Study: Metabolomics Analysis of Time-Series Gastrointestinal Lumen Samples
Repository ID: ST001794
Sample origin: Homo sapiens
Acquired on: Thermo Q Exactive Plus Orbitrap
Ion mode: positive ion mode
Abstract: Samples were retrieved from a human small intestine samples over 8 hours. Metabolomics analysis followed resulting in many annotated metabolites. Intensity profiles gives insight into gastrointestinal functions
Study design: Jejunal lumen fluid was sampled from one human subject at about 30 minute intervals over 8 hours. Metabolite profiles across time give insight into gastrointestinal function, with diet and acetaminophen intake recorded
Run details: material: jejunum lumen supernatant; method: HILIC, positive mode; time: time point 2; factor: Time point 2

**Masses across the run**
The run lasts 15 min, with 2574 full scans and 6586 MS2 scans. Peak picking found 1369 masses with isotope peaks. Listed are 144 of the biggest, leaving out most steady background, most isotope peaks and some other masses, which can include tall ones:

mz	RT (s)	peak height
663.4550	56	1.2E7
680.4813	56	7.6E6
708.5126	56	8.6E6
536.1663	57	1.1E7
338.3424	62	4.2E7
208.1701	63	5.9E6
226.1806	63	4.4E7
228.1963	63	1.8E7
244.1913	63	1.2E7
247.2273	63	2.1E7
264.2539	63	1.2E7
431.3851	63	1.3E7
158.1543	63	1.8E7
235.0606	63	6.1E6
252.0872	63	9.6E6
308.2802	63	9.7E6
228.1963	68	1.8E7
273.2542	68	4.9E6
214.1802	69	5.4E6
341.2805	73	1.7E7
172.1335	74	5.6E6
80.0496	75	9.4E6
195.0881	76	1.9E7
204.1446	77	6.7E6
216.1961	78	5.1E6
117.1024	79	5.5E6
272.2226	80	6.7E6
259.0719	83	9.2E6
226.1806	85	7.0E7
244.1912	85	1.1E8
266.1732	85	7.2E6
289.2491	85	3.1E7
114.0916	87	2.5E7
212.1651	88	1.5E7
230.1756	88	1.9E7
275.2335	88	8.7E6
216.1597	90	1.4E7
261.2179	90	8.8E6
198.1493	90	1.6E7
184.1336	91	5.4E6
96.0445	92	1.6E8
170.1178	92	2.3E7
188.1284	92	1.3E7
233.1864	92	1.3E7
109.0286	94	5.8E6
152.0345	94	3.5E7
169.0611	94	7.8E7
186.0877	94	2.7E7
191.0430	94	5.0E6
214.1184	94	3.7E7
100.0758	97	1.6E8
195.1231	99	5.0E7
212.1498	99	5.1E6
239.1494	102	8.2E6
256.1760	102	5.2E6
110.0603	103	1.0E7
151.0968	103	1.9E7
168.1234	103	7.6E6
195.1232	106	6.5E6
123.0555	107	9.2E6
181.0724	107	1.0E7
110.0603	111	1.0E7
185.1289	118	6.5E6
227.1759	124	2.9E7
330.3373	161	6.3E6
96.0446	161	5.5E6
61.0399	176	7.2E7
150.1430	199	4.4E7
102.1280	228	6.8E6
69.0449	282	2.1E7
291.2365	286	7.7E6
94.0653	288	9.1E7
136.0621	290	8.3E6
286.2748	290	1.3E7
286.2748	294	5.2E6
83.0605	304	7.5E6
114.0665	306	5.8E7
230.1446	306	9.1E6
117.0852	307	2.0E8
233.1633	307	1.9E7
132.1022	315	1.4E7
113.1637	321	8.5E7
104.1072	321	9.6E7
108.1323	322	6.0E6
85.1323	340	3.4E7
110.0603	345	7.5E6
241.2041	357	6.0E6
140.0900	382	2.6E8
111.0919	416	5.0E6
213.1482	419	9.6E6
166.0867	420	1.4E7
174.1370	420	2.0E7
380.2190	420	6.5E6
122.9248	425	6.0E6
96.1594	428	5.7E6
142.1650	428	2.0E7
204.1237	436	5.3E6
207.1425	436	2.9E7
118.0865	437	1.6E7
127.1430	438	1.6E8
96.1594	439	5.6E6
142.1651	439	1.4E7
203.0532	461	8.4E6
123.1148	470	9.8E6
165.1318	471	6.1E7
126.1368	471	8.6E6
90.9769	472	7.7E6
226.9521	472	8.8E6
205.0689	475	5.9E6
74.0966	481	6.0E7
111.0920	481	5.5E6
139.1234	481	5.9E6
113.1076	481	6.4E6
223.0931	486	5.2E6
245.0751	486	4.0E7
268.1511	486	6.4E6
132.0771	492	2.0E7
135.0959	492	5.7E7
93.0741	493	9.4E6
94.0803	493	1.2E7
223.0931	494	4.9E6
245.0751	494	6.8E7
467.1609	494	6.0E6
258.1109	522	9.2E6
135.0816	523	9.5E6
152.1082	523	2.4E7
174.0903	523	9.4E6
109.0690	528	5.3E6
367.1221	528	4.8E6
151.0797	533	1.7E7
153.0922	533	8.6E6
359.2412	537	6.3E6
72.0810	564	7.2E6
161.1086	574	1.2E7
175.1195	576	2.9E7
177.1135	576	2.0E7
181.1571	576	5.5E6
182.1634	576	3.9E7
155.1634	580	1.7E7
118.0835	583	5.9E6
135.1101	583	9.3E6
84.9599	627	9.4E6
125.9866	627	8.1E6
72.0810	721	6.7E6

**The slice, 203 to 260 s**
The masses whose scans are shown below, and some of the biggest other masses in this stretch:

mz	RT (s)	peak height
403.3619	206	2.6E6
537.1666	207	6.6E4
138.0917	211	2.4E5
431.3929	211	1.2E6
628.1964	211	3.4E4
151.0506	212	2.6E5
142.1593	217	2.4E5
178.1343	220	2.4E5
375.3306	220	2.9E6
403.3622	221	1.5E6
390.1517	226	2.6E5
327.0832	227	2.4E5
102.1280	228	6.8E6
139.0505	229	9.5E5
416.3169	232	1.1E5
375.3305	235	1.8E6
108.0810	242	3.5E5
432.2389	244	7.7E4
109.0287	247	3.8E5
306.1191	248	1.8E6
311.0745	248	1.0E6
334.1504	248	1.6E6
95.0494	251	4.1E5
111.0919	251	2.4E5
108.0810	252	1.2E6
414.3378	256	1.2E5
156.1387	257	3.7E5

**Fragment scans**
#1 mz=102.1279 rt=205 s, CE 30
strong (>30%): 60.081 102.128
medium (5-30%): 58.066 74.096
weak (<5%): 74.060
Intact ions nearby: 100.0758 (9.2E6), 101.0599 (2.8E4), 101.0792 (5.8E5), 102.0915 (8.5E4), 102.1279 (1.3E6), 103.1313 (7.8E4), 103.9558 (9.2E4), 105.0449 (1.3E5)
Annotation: Ion formula C6H16N+; adduct and structure open. Confidence 1.00. Class: Organonitrogen compounds.
Assigned peaks: m/z 58.066 C3H8N+ loss of C3H8; m/z 60.081 C3H10N+ loss of C3H6; m/z 74.096 C4H12N+ loss of C2H4; m/z 102.128 C6H16N+ (precursor)

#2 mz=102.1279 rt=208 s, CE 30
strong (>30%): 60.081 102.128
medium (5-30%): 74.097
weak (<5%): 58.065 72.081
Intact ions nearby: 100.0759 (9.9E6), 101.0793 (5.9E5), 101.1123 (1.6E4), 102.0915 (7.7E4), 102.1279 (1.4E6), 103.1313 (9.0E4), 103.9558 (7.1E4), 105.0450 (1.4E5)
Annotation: Ion formula C6H16N+; adduct and structure open. Confidence 1.00. Class: Organonitrogen compounds.
Assigned peaks: m/z 58.065 C3H8N+ loss of C3H8; m/z 60.081 C3H10N+ loss of C3H6; m/z 72.081 C4H10N+ loss of C2H6; m/z 74.097 C4H12N+ loss of C2H4; m/z 102.128 C6H16N+ (precursor)

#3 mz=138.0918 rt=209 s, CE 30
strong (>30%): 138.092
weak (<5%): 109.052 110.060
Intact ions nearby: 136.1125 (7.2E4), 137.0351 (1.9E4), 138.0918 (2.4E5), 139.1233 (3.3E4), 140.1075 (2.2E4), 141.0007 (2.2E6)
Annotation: C8H12NO+; most likely C8H11NO as [M+H]+. No structure assigned. Confidence 0.97.
Ranked candidates for C8H11NO [M+H]+: p-phenetidine, CCOc1ccc(N)cc1, p=11%; 4-(ethylamino)phenol, CCNc1ccc(O)cc1, p=5%; 2-(ethylamino)phenol, CCNc1ccccc1O, p=3%; something else, p=81%
Assigned peaks: m/z 109.052 C6H7NO+•; m/z 110.060 C6H8NO+ loss of C2H4; m/z 138.092 C8H12NO+ (precursor)

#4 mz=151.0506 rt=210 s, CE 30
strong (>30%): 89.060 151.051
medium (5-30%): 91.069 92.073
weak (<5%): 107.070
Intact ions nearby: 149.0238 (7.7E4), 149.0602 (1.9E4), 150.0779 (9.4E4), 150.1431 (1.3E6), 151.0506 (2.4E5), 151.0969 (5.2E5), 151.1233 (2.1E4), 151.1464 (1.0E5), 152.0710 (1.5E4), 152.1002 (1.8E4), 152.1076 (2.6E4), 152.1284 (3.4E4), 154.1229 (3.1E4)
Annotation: Ion formula C7H7N2O2+; adduct and structure open. This ion alone may not settle the call. The spectrum may be mixed.

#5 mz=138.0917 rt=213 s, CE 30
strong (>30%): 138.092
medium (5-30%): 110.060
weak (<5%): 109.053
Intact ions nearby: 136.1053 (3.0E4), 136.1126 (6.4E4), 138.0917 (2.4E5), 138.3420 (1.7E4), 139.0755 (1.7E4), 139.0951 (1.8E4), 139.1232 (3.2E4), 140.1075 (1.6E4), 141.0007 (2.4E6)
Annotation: C8H12NO+; most likely C8H11NO as [M+H]+. No structure assigned. Confidence 0.97.
Ranked candidates for C8H11NO [M+H]+: p-phenetidine, CCOc1ccc(N)cc1, p=11%; 4-(ethylamino)phenol, CCNc1ccc(O)cc1, p=5%; 2-(ethylamino)phenol, CCNc1ccccc1O, p=3%; something else, p=81%
Assigned peaks: m/z 109.053 C6H7NO+•; m/z 110.060 C6H8NO+ loss of C2H4; m/z 138.092 C8H12NO+ (precursor)

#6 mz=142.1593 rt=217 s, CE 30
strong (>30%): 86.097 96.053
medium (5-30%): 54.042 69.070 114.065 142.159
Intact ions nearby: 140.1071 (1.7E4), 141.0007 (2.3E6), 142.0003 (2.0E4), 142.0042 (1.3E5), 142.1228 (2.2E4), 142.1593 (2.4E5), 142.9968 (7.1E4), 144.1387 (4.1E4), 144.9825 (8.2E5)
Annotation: Ion formula C9H20N+; adduct and structure open. Confidence 1.00.
Assigned peaks: m/z 69.070 C5H9+ loss of C4H11N; m/z 86.097 C5H12N+ loss of C4H8; m/z 142.159 C9H20N+ (precursor)

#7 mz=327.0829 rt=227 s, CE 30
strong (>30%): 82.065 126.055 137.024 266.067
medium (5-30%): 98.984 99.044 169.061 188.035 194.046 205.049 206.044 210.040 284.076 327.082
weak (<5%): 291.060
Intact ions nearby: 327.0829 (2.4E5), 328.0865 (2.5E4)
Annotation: Precursor ion composition C13H15N2O8+; no structure assigned.
Assigned peaks: m/z 82.065 C5H8N+; m/z 99.044 C5H7O2+; m/z 126.055 C6H8NO2+; m/z 137.024 C7H5O3+; m/z 169.061 C7H9N2O3+; m/z 188.035 C10H6NO3+; m/z 194.046 C9H8NO4+; m/z 210.040 C9H8NO5+; m/z 266.067 C12H12NO6+ loss of CH3NO2; m/z 284.076 C12H14NO7+ loss of HNCO; m/z 327.082 C13H15N2O8+ (precursor)

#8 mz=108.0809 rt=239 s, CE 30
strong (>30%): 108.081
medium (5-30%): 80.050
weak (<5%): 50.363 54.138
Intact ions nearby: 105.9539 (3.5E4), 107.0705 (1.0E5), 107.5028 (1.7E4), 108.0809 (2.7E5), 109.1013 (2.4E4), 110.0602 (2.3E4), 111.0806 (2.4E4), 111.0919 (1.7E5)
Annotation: C7H10N+; most likely C7H9N as [M+H]+. No structure assigned. A better scan would help confirm this. Confidence 0.71.
Ranked candidates: 3-ethylpyridine, CCc1cccnc1 as [M+H]+, p=24%; 1-ethylpyridin-1-ium, CC[n+]1ccccc1 as [M]+, p=6%; something else, p=70%
Assigned peaks: m/z 80.050 C5H6N+ loss of C2H4; m/z 108.081 C7H10N+ (precursor)

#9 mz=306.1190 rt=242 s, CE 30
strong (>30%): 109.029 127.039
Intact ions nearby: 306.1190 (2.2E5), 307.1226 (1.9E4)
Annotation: C12H20NO8+; most likely C12H16O8 as [M+NH4]+. No structure assigned. Confidence 0.99. Class: Organooxygen compounds.
Ranked candidates for C12H16O8 [M+NH4]+: O=Cc1ccc(COC2OC(CO)C(O)C(O)C2O)o1, p=49%; Glucosylisomaltol, CC(=O)c1occc1OC1OC(CO)C(O)C(O)C1O, p=8%; Cc1occc(=O)c1OC1OC(CO)C(O)C(O)C1O, p=5%; O=c1cccc(COC2OC(CO)C(O)C(O)C2O)o1, p=4%; something else, p=34%
Assigned peaks: m/z 109.029 C6H5O2+; m/z 127.039 C6H7O3+

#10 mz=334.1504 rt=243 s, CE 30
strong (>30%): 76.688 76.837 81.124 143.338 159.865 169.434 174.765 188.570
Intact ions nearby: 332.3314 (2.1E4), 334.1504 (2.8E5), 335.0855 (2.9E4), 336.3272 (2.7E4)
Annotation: Tentative composition C14H24NO8+. A better scan would help confirm this. Much of the strong signal is not assigned to this ion.

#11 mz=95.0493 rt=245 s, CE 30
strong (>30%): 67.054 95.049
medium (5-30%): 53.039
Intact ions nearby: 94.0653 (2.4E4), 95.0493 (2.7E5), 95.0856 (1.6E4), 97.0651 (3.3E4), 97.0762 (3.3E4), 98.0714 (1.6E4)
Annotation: C6H7O+; most likely C6H6O as [M+H]+. No structure assigned. Confidence 0.85.
Ranked candidates for C6H6O [M+H]+: Phenol, Oc1ccccc1, p=40%; bicyclo[2.2.0]hex-5-en-2-one, O=C1CC2C=CC12, p=4%; something else, p=56%
Assigned peaks: m/z 53.039 C4H5+ loss of C2H2O; m/z 67.054 C5H7+ loss of CO; m/z 95.049 C6H7O+ (precursor)

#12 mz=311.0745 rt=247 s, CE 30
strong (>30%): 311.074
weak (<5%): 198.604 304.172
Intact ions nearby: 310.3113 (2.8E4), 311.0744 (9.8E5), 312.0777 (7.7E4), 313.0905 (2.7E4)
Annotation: Appears at about the same time as scan 9, and together they fit one molecule, C12H16O8, as [M+NH4]+ there and [M+Na]+ here. So this ion is probably C12H16NaO8+.

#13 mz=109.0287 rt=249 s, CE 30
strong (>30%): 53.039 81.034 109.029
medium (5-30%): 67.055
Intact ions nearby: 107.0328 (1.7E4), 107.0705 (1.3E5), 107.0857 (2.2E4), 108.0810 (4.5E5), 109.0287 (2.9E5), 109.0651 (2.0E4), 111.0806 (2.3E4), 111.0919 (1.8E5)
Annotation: Ion formula C6H5O2+; adduct and structure open. Confidence 1.00.
Ranked candidates: 5-Hydroxymethyl-2-furancarboxaldehyde, O=Cc1ccc(CO)o1 as [M+H-H2O]+, p=11%; Pyrogallol, Oc1cccc(O)c1O as [M+H-H2O]+, p=5%; 1,4-benzoquinone, O=C1C=CC(=O)C=C1 as [M+H]+, p=5%; Hydroxyquinol, Oc1ccc(O)c(O)c1 as [M+H-H2O]+, p=3%; something else, p=76%
Assigned peaks: m/z 53.039 C4H5+ loss of C2O2; m/z 81.034 C5H5O+ loss of CO; m/z 109.029 C6H5O2+ (precursor)

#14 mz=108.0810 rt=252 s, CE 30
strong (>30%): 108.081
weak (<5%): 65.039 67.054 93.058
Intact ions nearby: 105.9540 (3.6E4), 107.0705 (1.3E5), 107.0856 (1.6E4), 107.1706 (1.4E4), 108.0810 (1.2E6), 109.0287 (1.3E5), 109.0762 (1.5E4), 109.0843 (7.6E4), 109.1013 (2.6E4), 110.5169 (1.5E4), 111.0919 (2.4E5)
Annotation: Ion formula C7H10N+; adduct and structure open. Confidence 1.00. Class: Pyridines and derivatives.
Assigned peaks: m/z 65.039 C5H5+ loss of C2H5N; m/z 67.054 C5H7+ loss of C2H3N; m/z 93.058 C6H7N+•; m/z 108.081 C7H10N+ (precursor)

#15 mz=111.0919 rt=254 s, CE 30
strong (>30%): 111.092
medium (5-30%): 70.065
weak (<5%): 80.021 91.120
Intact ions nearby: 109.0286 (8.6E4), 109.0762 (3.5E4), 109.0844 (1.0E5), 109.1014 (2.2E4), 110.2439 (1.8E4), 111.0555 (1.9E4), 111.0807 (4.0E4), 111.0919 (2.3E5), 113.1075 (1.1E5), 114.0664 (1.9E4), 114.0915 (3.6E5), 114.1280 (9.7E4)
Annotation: Ion formula C6H11N2+; adduct and structure open. Confidence 0.99.
Assigned peaks: m/z 70.065 C4H8N+ loss of C2H3N; m/z 111.092 C6H11N2+ (precursor)

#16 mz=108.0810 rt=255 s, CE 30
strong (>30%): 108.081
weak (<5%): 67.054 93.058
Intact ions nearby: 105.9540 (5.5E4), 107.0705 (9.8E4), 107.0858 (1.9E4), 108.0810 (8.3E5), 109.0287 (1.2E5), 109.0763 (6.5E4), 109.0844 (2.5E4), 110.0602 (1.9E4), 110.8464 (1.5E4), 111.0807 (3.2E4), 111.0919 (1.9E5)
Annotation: Ion formula C7H10N+; adduct and structure open. Confidence 1.00.
Assigned peaks: m/z 67.054 C5H7+ loss of C2H3N; m/z 93.058 C6H7N+•; m/z 108.081 C7H10N+ (precursor)

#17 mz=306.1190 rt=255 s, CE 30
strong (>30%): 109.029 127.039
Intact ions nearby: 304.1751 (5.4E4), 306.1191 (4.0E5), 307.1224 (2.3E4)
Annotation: Ion formula C12H20NO8+; adduct and structure open. Confidence 1.00.
Assigned peaks: m/z 109.029 C6H5O2+; m/z 127.039 C6H7O3+

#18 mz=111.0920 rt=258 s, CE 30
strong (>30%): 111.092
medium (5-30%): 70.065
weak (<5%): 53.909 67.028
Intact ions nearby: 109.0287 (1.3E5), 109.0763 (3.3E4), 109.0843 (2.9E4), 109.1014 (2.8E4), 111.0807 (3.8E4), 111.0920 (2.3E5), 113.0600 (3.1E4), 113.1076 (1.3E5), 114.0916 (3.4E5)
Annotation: Ion formula C6H11N2+; adduct and structure open. Confidence 0.99.
Assigned peaks: m/z 70.065 C4H8N+ loss of C2H3N; m/z 111.092 C6H11N2+ (precursor)

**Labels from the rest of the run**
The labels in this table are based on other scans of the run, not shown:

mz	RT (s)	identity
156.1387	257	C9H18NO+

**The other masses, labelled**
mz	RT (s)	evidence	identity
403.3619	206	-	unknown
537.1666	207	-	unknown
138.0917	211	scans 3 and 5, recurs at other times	probably C8H11NO [M+H]+ (perhaps background, or a peak's tail)
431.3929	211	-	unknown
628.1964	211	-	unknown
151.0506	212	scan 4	probably C7H7N2O2+ (the spectrum may be mixed)
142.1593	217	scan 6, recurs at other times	C9H20N+ (perhaps background, or a peak's tail)
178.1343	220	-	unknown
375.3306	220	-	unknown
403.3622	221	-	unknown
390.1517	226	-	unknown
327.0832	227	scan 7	C13H15N2O8+
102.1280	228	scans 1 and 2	C6H16N+
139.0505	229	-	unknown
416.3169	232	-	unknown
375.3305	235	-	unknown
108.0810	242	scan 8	probably C7H9N [M+H]+
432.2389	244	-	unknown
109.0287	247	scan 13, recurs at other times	C6H5O2+ (perhaps background, or a peak's tail)
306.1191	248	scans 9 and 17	probably C12H16O8 [M+NH4]+
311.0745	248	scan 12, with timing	probably [M+Na]+ of the molecule that gives 306.1191 (C12H16O8)
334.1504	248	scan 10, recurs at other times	tentatively C14H24NO8+ (the spectrum may be mixed) (perhaps background, or a peak's tail)
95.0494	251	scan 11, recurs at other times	probably C6H6O [M+H]+ (perhaps background, or a peak's tail)
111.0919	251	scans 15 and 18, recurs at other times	C6H11N2+ (perhaps background, or a peak's tail)
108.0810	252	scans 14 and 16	C7H10N+
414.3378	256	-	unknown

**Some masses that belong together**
- At 248 s, 2 masses probably come from one molecule, C12H16O8: 306.1191 [M+NH4]+ and 311.0745 [M+Na]+.